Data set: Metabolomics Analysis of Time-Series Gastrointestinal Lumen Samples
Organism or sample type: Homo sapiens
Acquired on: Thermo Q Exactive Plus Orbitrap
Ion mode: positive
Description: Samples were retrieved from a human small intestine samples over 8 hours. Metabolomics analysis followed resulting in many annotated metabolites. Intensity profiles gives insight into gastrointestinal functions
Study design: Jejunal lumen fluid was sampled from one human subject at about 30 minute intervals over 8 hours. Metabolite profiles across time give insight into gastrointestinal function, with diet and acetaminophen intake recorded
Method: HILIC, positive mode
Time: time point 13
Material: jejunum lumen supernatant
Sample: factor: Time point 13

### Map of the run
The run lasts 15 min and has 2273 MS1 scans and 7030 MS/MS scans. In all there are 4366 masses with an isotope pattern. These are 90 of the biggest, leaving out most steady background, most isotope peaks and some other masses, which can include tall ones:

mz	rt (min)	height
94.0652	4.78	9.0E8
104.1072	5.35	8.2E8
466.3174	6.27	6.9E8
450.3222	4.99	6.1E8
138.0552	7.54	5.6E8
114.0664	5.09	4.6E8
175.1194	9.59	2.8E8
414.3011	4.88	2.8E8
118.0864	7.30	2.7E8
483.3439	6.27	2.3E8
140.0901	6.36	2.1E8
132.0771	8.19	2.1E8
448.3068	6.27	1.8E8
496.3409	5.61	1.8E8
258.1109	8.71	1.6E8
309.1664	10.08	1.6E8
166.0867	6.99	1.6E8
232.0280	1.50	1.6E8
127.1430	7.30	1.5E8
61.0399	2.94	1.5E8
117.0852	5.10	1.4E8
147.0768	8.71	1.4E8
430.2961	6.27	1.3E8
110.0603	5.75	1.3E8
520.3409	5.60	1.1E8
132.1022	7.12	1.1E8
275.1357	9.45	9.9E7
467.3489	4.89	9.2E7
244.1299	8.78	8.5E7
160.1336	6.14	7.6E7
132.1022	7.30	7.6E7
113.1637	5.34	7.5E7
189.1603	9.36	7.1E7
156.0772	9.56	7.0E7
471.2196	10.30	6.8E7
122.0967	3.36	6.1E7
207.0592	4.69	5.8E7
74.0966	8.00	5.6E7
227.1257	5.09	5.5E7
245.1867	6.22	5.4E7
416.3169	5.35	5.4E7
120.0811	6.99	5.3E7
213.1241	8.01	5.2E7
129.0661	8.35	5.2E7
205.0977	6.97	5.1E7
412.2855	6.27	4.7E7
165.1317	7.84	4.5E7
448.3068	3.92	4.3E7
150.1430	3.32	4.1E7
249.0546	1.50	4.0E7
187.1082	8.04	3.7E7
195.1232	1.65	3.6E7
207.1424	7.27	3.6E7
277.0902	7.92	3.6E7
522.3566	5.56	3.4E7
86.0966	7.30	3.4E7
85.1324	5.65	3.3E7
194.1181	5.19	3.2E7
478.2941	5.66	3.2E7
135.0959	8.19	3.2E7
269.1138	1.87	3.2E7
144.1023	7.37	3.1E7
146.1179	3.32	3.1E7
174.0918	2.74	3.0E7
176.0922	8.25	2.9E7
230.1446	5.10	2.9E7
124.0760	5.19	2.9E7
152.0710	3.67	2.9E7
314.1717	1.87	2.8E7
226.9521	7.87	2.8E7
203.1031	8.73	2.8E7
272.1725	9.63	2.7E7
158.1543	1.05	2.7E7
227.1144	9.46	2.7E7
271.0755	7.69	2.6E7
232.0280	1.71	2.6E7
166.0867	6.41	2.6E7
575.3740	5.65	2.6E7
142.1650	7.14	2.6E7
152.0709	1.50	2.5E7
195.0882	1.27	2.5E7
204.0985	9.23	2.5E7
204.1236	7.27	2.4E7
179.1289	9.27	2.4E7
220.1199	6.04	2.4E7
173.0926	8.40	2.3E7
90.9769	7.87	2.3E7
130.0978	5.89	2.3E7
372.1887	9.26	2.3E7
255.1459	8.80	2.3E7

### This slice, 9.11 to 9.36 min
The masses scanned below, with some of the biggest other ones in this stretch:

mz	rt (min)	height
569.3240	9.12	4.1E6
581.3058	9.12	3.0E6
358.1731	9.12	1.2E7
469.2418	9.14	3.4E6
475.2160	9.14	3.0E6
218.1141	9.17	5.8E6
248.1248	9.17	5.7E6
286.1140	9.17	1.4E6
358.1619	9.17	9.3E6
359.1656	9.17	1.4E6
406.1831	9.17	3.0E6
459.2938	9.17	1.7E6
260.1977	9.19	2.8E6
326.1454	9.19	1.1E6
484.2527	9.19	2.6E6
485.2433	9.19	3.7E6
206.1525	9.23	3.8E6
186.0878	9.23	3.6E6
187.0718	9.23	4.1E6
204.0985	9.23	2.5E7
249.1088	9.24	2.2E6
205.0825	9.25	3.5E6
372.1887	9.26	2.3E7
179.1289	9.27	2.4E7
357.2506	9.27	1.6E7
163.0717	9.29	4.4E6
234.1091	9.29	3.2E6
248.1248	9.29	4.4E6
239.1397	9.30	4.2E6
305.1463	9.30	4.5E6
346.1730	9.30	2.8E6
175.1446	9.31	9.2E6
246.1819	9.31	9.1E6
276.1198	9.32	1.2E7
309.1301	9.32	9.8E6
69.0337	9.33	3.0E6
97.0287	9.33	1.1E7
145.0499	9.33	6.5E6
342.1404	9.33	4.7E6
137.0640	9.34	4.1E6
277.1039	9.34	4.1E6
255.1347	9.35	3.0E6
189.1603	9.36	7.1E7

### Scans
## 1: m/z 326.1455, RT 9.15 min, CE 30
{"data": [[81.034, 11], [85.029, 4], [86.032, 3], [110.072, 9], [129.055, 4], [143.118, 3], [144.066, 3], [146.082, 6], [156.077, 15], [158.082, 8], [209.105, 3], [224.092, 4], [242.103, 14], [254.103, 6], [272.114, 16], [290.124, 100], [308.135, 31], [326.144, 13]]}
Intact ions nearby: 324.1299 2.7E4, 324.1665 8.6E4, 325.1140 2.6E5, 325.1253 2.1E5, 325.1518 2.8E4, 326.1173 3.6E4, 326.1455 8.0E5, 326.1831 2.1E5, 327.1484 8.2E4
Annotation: C12H24NO9+; most likely C12H23NO9 as [M+H]+. No structure assigned.
Peak formulas, by exact mass:
- m/z 326.144 C12H24NO9+ precursor
- m/z 308.135 C12H22NO8+ loss of H2O
- m/z 290.124 C12H20NO7+ loss of 2 H2O
- m/z 272.114 C12H18NO6+ loss of 3 H2O
- m/z 254.103 C12H16NO5+
- m/z 242.103 C11H16NO5+
- m/z 158.082 C7H12NO3+
- m/z 146.082 C6H12NO3+
- m/z 85.029 C4H5O2+
- m/z 81.034 C5H5O+

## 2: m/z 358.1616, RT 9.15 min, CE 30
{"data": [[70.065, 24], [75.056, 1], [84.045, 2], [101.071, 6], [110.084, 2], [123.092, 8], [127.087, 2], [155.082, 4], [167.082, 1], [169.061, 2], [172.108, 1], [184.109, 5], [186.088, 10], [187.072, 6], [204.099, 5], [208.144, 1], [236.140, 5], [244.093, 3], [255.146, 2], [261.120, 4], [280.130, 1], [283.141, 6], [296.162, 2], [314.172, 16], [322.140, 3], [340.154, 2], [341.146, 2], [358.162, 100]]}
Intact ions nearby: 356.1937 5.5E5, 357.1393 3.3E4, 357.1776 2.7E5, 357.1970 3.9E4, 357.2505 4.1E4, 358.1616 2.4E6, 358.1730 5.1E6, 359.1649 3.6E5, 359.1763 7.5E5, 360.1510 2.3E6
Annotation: Losses from the precursor: CO2 to 314.172. Tentative formulas, best first: C15H24N3O7+, score 0.91. If right, neutral C15H23N3O7, [M+H]+. If C15H24N3O7+: assigned ions: 322.140 C15H20N3O5+, 314.172 C14H24N3O5+, 296.162 C14H22N3O4+, 280.130 C13H18N3O4+, 244.093 C9H14N3O5+, 236.140 C12H18N3O2+, 208.144 C11H18N3O+, 204.099 C7H14N3O4+, 187.072 C7H11N2O4+, 186.088 C7H12N3O3+, 184.109 C8H14N3O2+, 172.108 C7H14N3O2+, 169.061 C7H9N2O3+, 167.082 C8H11N2O2+, 155.082 C7H11N2O2+, 127.087 C6H11N2O+, 123.092 C7H11N2+, 101.071 C4H9N2O+, 84.045 C4H6NO+, 75.056 C2H7N2O+, 70.065 C4H8N+. The spectrum may be mixed.

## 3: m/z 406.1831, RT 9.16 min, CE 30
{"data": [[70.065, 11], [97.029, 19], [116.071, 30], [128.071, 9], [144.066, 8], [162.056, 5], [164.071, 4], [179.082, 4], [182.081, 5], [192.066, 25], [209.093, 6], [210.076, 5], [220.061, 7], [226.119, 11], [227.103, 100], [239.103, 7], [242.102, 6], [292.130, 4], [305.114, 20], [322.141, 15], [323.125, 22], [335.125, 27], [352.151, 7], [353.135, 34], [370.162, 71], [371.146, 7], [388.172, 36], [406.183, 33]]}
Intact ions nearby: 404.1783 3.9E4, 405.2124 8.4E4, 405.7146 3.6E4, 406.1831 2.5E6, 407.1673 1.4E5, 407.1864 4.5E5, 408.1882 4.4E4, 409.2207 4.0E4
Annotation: C16H28N3O9+; most likely C16H27N3O9 as [M+H]+. No structure assigned. Class: Carboxylic acids and derivatives.
Peak formulas, by exact mass:
- m/z 406.183 C16H28N3O9+ precursor
- m/z 388.172 C16H26N3O8+ loss of H2O
- m/z 371.146 C16H23N2O8+ loss of H2O + NH3
- m/z 370.162 C16H24N3O7+ loss of 2 H2O
- m/z 353.135 C16H21N2O7+ loss of 2 H2O + NH3
- m/z 352.151 C16H22N3O6+ loss of 3 H2O
- m/z 335.125 C16H19N2O6+
- m/z 323.125 C15H19N2O6+
- m/z 322.141 C15H20N3O5+
- m/z 305.114 C15H17N2O5+
- m/z 242.102 C11H16NO5+
- m/z 239.103 C11H15N2O4+
- m/z 227.103 C10H15N2O4+
- m/z 226.119 C10H16N3O3+
- m/z 220.061 C11H10NO4+
- m/z 210.076 C10H12NO4+
- m/z 209.093 C10H13N2O3+
- m/z 192.066 C10H10NO3+
- m/z 182.081 C9H12NO3+
- m/z 179.082 C9H11N2O2+
- m/z 164.071 C9H10NO2+
- m/z 162.056 C9H8NO2+
- m/z 144.066 C6H10NO3+
- m/z 128.071 C6H10NO2+
- m/z 116.071 C5H10NO2+
- m/z 97.029 C5H5O2+
- m/z 70.065 C4H8N+
Structure candidates for C16H27N3O9 [M+H]+, most likely first:
- NC(=O)CCC(NCC(=O)C(O)C(O)C(O)CO)C(=O)N1CCCC1C(=O)O (in silico), p=0.17
- none of these, p=0.83

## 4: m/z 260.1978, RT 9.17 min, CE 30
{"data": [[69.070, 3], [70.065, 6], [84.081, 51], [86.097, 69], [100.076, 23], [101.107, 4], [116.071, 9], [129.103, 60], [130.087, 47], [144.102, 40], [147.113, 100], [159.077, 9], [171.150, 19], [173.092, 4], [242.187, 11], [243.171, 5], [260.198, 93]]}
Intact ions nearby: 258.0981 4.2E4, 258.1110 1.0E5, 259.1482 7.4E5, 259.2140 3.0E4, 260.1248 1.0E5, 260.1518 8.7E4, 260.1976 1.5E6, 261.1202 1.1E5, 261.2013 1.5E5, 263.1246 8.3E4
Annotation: C12H26N3O3+; most likely C12H25N3O3 as [M+H]+. No structure assigned. Class: Carboxylic acids and derivatives.
Peak formulas, by exact mass:
- m/z 260.198 C12H26N3O3+ precursor
- m/z 243.171 C12H23N2O3+ loss of NH3
- m/z 242.187 C12H24N3O2+ loss of H2O
- m/z 173.092 C7H13N2O3+ loss of C5H13N
- m/z 171.150 C9H19N2O+ loss of C3H7NO2
- m/z 159.077 C6H11N2O3+
- m/z 147.113 C6H15N2O2+
- m/z 144.102 C7H14NO2+
- m/z 130.087 C6H12NO2+
- m/z 129.103 C6H13N2O+
- m/z 116.071 C5H10NO2+
- m/z 101.107 C5H13N2+
- m/z 100.076 C5H10NO+
- m/z 86.097 C5H12N+
- m/z 84.081 C5H10N+
- m/z 70.065 C4H8N+
Structure candidates for C12H25N3O3 [M+H]+, most likely first:
- isoleucyl-lysine, CCC(C)C(N)C(=O)NC(CCCCN)C(=O)O, p=0.20
- leucyllysine, CC(C)CC(N)C(=O)NC(CCCCN)C(=O)O, p=0.12
- none of these, p=0.68

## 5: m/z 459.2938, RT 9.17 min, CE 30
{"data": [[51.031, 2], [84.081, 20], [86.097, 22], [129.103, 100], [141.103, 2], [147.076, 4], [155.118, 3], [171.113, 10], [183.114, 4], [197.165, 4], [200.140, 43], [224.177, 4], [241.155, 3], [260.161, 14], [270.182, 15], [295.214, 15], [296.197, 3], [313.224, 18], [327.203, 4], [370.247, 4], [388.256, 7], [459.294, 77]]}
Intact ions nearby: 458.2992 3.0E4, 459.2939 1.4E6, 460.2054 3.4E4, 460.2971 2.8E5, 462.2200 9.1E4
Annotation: C20H39N6O6+; most likely C20H38N6O6 as [M+H]+. No structure assigned.
Peak formulas, by exact mass:
- m/z 459.294 C20H39N6O6+ precursor
- m/z 388.256 C17H34N5O5+ loss of C3H5NO
- m/z 327.203 C15H27N4O4+
- m/z 313.224 C15H29N4O3+
- m/z 295.214 C15H27N4O2+
- m/z 270.182 C13H24N3O3+
- m/z 260.161 C11H22N3O4+
- m/z 200.140 C9H18N3O2+
- m/z 183.114 C9H15N2O2+
- m/z 171.113 C8H15N2O2+
- m/z 147.076 C5H11N2O3+
- m/z 129.103 C6H13N2O+
- m/z 86.097 C5H12N+
- m/z 84.081 C5H10N+
Structure candidates for C20H38N6O6 [M+H]+, most likely first:
- CC(C)CC(NC(=O)C(CCCCN)NC(=O)C(C)N)C(=O)NCC(=O)NC(C)C(=O)O (in silico), p=0.12
- none of these, p=0.88

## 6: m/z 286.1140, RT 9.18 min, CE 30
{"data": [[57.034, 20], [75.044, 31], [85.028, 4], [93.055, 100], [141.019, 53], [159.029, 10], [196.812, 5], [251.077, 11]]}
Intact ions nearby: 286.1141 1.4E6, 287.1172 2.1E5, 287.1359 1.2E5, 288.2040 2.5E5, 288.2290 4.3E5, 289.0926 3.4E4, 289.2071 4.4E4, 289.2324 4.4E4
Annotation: C9H20NO9+; most likely C9H16O9 as [M+NH4]+. No structure assigned.
Peak formulas, by exact mass:
- m/z 251.077 C9H15O8+ loss of H2O + NH3
- m/z 159.029 C6H7O5+
- m/z 141.019 C6H5O4+
- m/z 93.055 C3H9O3+
- m/z 75.044 C3H7O2+
- m/z 57.034 C3H5O+

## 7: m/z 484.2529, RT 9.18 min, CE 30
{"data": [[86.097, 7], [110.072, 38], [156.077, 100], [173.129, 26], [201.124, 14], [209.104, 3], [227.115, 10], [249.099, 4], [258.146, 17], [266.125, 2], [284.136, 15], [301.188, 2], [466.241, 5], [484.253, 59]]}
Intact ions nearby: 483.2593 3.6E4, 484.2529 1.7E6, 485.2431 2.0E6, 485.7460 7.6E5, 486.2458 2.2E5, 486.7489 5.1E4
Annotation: C20H34N7O7+; most likely C20H33N7O7 as [M+H]+. No structure assigned.
Peak formulas, by exact mass:
- m/z 484.253 C20H34N7O7+ precursor
- m/z 466.241 C20H32N7O6+ loss of H2O
- m/z 284.136 C11H18N5O4+
- m/z 258.146 C11H20N3O4+
- m/z 227.115 C9H15N4O3+
- m/z 201.124 C9H17N2O3+
- m/z 173.129 C8H17N2O2+
- m/z 156.077 C6H10N3O2+
- m/z 110.072 C5H8N3+
- m/z 86.097 C5H12N+

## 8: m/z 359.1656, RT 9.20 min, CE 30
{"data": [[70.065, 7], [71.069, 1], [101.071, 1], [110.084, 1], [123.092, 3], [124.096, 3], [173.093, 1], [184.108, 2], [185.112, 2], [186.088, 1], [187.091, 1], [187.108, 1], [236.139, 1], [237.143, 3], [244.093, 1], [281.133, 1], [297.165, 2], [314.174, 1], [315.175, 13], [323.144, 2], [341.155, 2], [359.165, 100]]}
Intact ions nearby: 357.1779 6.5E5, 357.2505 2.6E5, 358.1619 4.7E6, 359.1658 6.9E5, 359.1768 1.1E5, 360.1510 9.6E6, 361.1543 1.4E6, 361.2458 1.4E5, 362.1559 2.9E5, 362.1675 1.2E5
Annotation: Ion formula C15H24N3O7+; adduct and structure open. What was isolated is the M+1 isotope of that ion.

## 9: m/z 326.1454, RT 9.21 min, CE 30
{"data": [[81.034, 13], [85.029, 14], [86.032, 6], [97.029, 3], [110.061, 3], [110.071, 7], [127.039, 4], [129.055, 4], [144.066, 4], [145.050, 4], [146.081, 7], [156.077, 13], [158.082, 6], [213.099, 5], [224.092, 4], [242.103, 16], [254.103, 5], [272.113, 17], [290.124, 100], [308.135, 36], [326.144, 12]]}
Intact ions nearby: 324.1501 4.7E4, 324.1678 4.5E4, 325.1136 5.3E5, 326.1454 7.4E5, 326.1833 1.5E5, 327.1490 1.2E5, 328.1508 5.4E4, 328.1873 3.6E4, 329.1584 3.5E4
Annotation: C12H24NO9+; most likely C12H23NO9 as [M+H]+. No structure assigned.
Peak formulas, by exact mass:
- m/z 326.144 C12H24NO9+ precursor
- m/z 308.135 C12H22NO8+ loss of H2O
- m/z 290.124 C12H20NO7+ loss of 2 H2O
- m/z 272.113 C12H18NO6+ loss of 3 H2O
- m/z 254.103 C12H16NO5+
- m/z 242.103 C11H16NO5+
- m/z 158.082 C7H12NO3+
- m/z 146.081 C6H12NO3+
- m/z 145.050 C6H9O4+
- m/z 85.029 C4H5O2+
- m/z 81.034 C5H5O+

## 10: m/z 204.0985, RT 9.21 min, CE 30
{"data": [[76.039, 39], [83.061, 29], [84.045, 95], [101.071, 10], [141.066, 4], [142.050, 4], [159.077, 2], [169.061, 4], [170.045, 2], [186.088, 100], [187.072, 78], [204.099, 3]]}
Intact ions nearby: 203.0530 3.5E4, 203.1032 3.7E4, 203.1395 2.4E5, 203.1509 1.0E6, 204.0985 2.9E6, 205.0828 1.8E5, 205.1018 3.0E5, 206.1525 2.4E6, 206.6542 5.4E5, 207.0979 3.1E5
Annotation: Ion formula C7H14N3O4+; adduct and structure open.
Peak formulas, by exact mass:
- m/z 204.099 C7H14N3O4+ precursor
- m/z 187.072 C7H11N2O4+ loss of NH3
- m/z 186.088 C7H12N3O3+ loss of H2O
- m/z 169.061 C7H9N2O3+ loss of H2O + NH3
- m/z 142.050 C6H8NO3+ loss of CH6N2O
- m/z 141.066 C6H9N2O2+ loss of CH5NO2
- m/z 101.071 C4H9N2O+
- m/z 84.045 C4H6NO+
- m/z 83.061 C4H7N2+
- m/z 76.039 C2H6NO2+

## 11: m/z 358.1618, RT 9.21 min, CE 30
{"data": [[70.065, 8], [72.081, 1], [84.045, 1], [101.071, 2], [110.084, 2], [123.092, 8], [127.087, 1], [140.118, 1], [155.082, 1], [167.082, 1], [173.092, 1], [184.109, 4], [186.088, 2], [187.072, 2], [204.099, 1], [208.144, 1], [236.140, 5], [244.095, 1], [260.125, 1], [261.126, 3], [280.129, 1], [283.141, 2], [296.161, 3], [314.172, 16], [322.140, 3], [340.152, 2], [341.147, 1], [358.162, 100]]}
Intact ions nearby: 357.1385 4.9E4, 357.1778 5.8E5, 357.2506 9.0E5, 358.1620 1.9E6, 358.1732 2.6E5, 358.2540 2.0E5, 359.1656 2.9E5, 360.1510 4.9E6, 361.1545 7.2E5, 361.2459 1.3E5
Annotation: Ion formula C15H24N3O7+; adduct and structure open.
Peak formulas, by exact mass:
- m/z 358.162 C15H24N3O7+ precursor
- m/z 340.152 C15H22N3O6+ loss of H2O
- m/z 322.140 C15H20N3O5+ loss of 2 H2O
- m/z 314.172 C14H24N3O5+ loss of CO2
- m/z 296.161 C14H22N3O4+ loss of CH2O3
- m/z 283.141 C14H21NO5+•
- m/z 280.129 C13H18N3O4+ loss of C2H6O3
- m/z 260.125 C10H18N3O5+ loss of C5H6O2
- m/z 236.140 C12H18N3O2+
- m/z 208.144 C11H18N3O+
- m/z 204.099 C7H14N3O4+
- m/z 187.072 C7H11N2O4+
- m/z 186.088 C7H12N3O3+
- m/z 184.109 C8H14N3O2+
- m/z 173.092 C7H13N2O3+
- m/z 167.082 C8H11N2O2+
- m/z 155.082 C7H11N2O2+
- m/z 140.118 C7H14N3+
- m/z 127.087 C6H11N2O+
- m/z 123.092 C7H11N2+
- m/z 101.071 C4H9N2O+
- m/z 84.045 C4H6NO+
- m/z 72.081 C4H10N+
- m/z 70.065 C4H8N+

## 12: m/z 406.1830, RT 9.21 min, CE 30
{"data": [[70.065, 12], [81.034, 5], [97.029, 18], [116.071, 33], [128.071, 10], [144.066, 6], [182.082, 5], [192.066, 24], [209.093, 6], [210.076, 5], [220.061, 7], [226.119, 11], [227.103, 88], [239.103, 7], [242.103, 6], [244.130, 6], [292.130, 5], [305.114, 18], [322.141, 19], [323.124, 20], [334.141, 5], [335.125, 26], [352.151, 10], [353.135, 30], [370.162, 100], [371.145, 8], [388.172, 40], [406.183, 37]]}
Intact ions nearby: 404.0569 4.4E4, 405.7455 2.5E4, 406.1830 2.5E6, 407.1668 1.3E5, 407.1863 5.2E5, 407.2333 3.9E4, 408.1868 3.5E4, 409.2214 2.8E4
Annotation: C16H28N3O9+; most likely C16H27N3O9 as [M+H]+. No structure assigned.
Peak formulas, by exact mass:
- m/z 406.183 C16H28N3O9+ precursor
- m/z 388.172 C16H26N3O8+ loss of H2O
- m/z 371.145 C16H23N2O8+ loss of H2O + NH3
- m/z 370.162 C16H24N3O7+ loss of 2 H2O
- m/z 353.135 C16H21N2O7+ loss of 2 H2O + NH3
- m/z 352.151 C16H22N3O6+ loss of 3 H2O
- m/z 335.125 C16H19N2O6+
- m/z 334.141 C16H20N3O5+
- m/z 323.124 C15H19N2O6+
- m/z 322.141 C15H20N3O5+
- m/z 305.114 C15H17N2O5+
- m/z 292.130 C14H18N3O4+
- m/z 244.130 C10H18N3O4+
- m/z 242.103 C11H16NO5+
- m/z 239.103 C11H15N2O4+
- m/z 227.103 C10H15N2O4+
- m/z 226.119 C10H16N3O3+
- m/z 220.061 C11H10NO4+
- m/z 210.076 C10H12NO4+
- m/z 209.093 C10H13N2O3+
- m/z 192.066 C10H10NO3+
- m/z 182.082 C9H12NO3+
- m/z 144.066 C6H10NO3+
- m/z 128.071 C6H10NO2+
- m/z 116.071 C5H10NO2+
- m/z 97.029 C5H5O2+
- m/z 81.034 C5H5O+
- m/z 70.065 C4H8N+
Structure candidates for C16H27N3O9 [M+H]+, most likely first:
- NC(=O)CCC(NCC(=O)C(O)C(O)C(O)CO)C(=O)N1CCCC1C(=O)O (in silico), p=0.17
- none of these, p=0.83

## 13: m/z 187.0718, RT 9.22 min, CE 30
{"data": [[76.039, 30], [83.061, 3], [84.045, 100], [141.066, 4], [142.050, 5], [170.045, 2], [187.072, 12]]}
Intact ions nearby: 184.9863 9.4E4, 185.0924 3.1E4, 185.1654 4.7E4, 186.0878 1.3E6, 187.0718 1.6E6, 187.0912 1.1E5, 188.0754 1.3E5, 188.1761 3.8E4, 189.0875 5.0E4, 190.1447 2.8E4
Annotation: Comes out with scan 10, and the two masses fit one molecule, C7H13N3O4, as [M+H]+ there and [M+H-NH3]+ here. So this ion is probably C7H11N2O4+.
Peak formulas, by exact mass:
- m/z 187.072 C7H11N2O4+ precursor
- m/z 142.050 C6H8NO3+ loss of CH3NO
- m/z 84.045 C4H6NO+
- m/z 76.039 C2H6NO2+

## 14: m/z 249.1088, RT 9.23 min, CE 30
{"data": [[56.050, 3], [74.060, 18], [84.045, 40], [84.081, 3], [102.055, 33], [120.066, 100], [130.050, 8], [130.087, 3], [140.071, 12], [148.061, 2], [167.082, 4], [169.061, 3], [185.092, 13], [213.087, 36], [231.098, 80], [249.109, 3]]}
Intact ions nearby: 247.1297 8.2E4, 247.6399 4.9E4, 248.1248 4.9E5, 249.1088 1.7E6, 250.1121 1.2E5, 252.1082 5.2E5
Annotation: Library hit: Glu-Thr; C9H16N2O6; [M+H]+; CC(O)C(NC(=O)C(N)CCC(=O)O)C(=O)O.
Peak formulas, by exact mass:
- m/z 249.109 C9H17N2O6+ precursor
- m/z 231.098 C9H15N2O5+ loss of H2O
- m/z 213.087 C9H13N2O4+ loss of 2 H2O
- m/z 185.092 C8H13N2O3+ loss of CH2O2 + H2O
- m/z 169.061 C7H9N2O3+
- m/z 167.082 C8H11N2O2+
- m/z 140.071 C7H10NO2+
- m/z 130.050 C5H8NO3+
- m/z 120.066 C4H10NO3+
- m/z 102.055 C4H8NO2+
- m/z 84.045 C4H6NO+
- m/z 74.060 C3H8NO+
- m/z 56.050 C3H6N+

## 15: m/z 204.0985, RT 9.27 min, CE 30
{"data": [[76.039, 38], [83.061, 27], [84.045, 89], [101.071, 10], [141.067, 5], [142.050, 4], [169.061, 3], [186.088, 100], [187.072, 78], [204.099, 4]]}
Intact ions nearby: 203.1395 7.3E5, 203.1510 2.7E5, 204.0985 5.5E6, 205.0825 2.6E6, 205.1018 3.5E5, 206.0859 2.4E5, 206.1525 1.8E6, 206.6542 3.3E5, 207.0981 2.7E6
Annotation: [M+H]+ of C7H13N3O4; a weak lead is NC(=O)CCC(N)C(=O)NCC(=O)O or something close to it.
Peak formulas, by exact mass:
- m/z 204.099 C7H14N3O4+ precursor
- m/z 187.072 C7H11N2O4+ loss of NH3
- m/z 186.088 C7H12N3O3+ loss of H2O
- m/z 141.067 C6H9N2O2+ loss of CH5NO2
- m/z 101.071 C4H9N2O+
- m/z 84.045 C4H6NO+
- m/z 83.061 C4H7N2+
- m/z 76.039 C2H6NO2+

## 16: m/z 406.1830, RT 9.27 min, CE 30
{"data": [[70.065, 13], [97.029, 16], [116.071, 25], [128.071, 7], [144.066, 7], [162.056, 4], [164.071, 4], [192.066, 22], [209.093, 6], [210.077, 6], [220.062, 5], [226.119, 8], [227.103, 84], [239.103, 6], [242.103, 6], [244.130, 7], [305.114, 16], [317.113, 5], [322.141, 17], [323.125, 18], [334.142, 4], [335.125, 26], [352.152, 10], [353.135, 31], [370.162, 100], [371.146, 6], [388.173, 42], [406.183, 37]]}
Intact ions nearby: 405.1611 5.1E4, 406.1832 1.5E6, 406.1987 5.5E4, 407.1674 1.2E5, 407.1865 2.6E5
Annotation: C16H28N3O9+; most likely C16H27N3O9 as [M+H]+. No structure assigned. Class: Carboxylic acids and derivatives.
Peak formulas, by exact mass:
- m/z 406.183 C16H28N3O9+ precursor
- m/z 388.173 C16H26N3O8+ loss of H2O
- m/z 371.146 C16H23N2O8+ loss of H2O + NH3
- m/z 370.162 C16H24N3O7+ loss of 2 H2O
- m/z 353.135 C16H21N2O7+ loss of 2 H2O + NH3
- m/z 352.152 C16H22N3O6+ loss of 3 H2O
- m/z 335.125 C16H19N2O6+
- m/z 323.125 C15H19N2O6+
- m/z 322.141 C15H20N3O5+
- m/z 317.113 C16H17N2O5+
- m/z 305.114 C15H17N2O5+
- m/z 244.130 C10H18N3O4+
- m/z 242.103 C11H16NO5+
- m/z 239.103 C11H15N2O4+
- m/z 227.103 C10H15N2O4+
- m/z 226.119 C10H16N3O3+
- m/z 220.062 C11H10NO4+
- m/z 210.077 C10H12NO4+
- m/z 209.093 C10H13N2O3+
- m/z 192.066 C10H10NO3+
- m/z 164.071 C9H10NO2+
- m/z 162.056 C9H8NO2+
- m/z 144.066 C6H10NO3+
- m/z 128.071 C6H10NO2+
- m/z 116.071 C5H10NO2+
- m/z 97.029 C5H5O2+
- m/z 70.065 C4H8N+
Structure candidates for C16H27N3O9 [M+H]+, most likely first:
- NC(=O)CCC(NCC(=O)C(O)C(O)C(O)CO)C(=O)N1CCCC1C(=O)O (in silico), p=0.17
- none of these, p=0.83

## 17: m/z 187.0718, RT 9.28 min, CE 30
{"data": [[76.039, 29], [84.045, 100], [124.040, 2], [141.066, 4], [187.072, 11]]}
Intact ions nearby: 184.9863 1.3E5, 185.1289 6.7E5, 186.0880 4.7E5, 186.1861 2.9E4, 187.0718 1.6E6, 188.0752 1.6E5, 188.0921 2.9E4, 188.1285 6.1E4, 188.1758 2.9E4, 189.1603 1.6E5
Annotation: Elutes with scan 15, and together they fit one molecule, C7H13N3O4, as [M+H]+ there and [M+H-NH3]+ here. So this ion is probably C7H11N2O4+.
Peak formulas, by exact mass:
- m/z 187.072 C7H11N2O4+ precursor
- m/z 84.045 C4H6NO+
- m/z 76.039 C2H6NO2+

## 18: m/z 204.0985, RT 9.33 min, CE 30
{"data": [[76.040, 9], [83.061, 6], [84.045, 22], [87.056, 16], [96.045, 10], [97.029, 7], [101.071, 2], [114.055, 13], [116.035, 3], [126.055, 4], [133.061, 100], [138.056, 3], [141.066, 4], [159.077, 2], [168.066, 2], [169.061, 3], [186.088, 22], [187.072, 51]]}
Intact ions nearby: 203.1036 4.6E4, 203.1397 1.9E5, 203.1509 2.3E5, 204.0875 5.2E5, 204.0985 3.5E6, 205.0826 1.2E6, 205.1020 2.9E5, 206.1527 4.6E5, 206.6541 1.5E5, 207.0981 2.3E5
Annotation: C7H14N3O4+; most likely C7H13N3O4 as [M+H]+. No structure assigned. Class: Carboxylic acids and derivatives.
Peak formulas, by exact mass:
- m/z 187.072 C7H11N2O4+ loss of NH3
- m/z 186.088 C7H12N3O3+ loss of H2O
- m/z 141.066 C6H9N2O2+ loss of CH5NO2
- m/z 133.061 C4H9N2O3+ loss of C3H5NO
- m/z 114.055 C5H8NO2+ loss of C2H6N2O2
- m/z 97.029 C5H5O2+
- m/z 96.045 C5H6NO+
- m/z 87.056 C3H7N2O+
- m/z 84.045 C4H6NO+
- m/z 83.061 C4H7N2+
- m/z 76.040 C2H6NO2+
Structure candidates for C7H13N3O4 [M+H]+, most likely first:
- ala-asn, CC(N)C(=O)NC(CC(N)=O)C(=O)O, p=0.13
- none of these, p=0.87

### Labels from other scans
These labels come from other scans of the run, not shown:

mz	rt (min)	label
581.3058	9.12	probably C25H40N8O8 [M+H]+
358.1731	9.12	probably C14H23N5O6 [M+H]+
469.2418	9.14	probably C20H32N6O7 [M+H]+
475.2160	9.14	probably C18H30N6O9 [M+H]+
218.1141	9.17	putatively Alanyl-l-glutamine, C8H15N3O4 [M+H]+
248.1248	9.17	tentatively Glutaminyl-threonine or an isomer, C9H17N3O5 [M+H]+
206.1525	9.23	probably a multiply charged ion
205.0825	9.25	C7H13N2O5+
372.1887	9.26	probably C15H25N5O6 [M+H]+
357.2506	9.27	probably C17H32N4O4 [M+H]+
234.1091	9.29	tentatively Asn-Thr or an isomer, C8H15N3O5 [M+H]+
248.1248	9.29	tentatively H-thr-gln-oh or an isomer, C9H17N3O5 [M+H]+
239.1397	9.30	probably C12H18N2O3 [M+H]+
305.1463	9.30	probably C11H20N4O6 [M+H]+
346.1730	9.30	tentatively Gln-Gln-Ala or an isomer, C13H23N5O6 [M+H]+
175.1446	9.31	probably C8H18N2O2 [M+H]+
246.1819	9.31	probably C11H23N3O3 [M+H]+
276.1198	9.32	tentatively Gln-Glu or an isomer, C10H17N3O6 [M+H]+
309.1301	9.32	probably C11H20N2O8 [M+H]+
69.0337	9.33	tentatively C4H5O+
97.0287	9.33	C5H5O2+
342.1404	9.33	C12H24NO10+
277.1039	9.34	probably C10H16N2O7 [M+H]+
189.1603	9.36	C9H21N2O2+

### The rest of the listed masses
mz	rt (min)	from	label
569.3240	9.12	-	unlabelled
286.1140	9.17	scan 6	probably C9H16O9 [M+NH4]+
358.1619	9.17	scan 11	C15H24N3O7+
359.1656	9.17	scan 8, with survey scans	probably an isotope peak of 358.1619
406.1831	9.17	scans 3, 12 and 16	probably C16H27N3O9 [M+H]+
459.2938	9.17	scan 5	probably C20H38N6O6 [M+H]+
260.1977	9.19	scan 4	probably C12H25N3O3 [M+H]+
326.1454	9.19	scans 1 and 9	probably C12H23NO9 [M+H]+
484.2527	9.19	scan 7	probably C20H33N7O7 [M+H]+
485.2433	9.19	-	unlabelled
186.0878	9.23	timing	probably [M+H-H2O]+ of the molecule that gives 204.0985 (tentatively NC(=O)CCC(N)C(=O)NCC(=O)O or an isomer)
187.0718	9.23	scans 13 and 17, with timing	probably [M+H-NH3]+ of the molecule that gives 204.0985 (tentatively NC(=O)CCC(N)C(=O)NCC(=O)O or an isomer)
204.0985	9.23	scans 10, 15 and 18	tentatively NC(=O)CCC(N)C(=O)NCC(=O)O or an isomer, C7H13N3O4 [M+H]+
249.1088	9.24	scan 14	putatively Glu-Thr, C9H16N2O6 [M+H]+
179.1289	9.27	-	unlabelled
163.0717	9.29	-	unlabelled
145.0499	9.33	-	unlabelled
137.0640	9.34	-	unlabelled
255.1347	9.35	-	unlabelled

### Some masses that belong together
- At 9.23 min, 3 masses probably come from one molecule, tentatively NC(=O)CCC(N)C(=O)NCC(=O)O or an isomer (C7H13N3O4): 204.0985 [M+H]+, 186.0878 [M+H-H2O]+ and 187.0718 [M+H-NH3]+.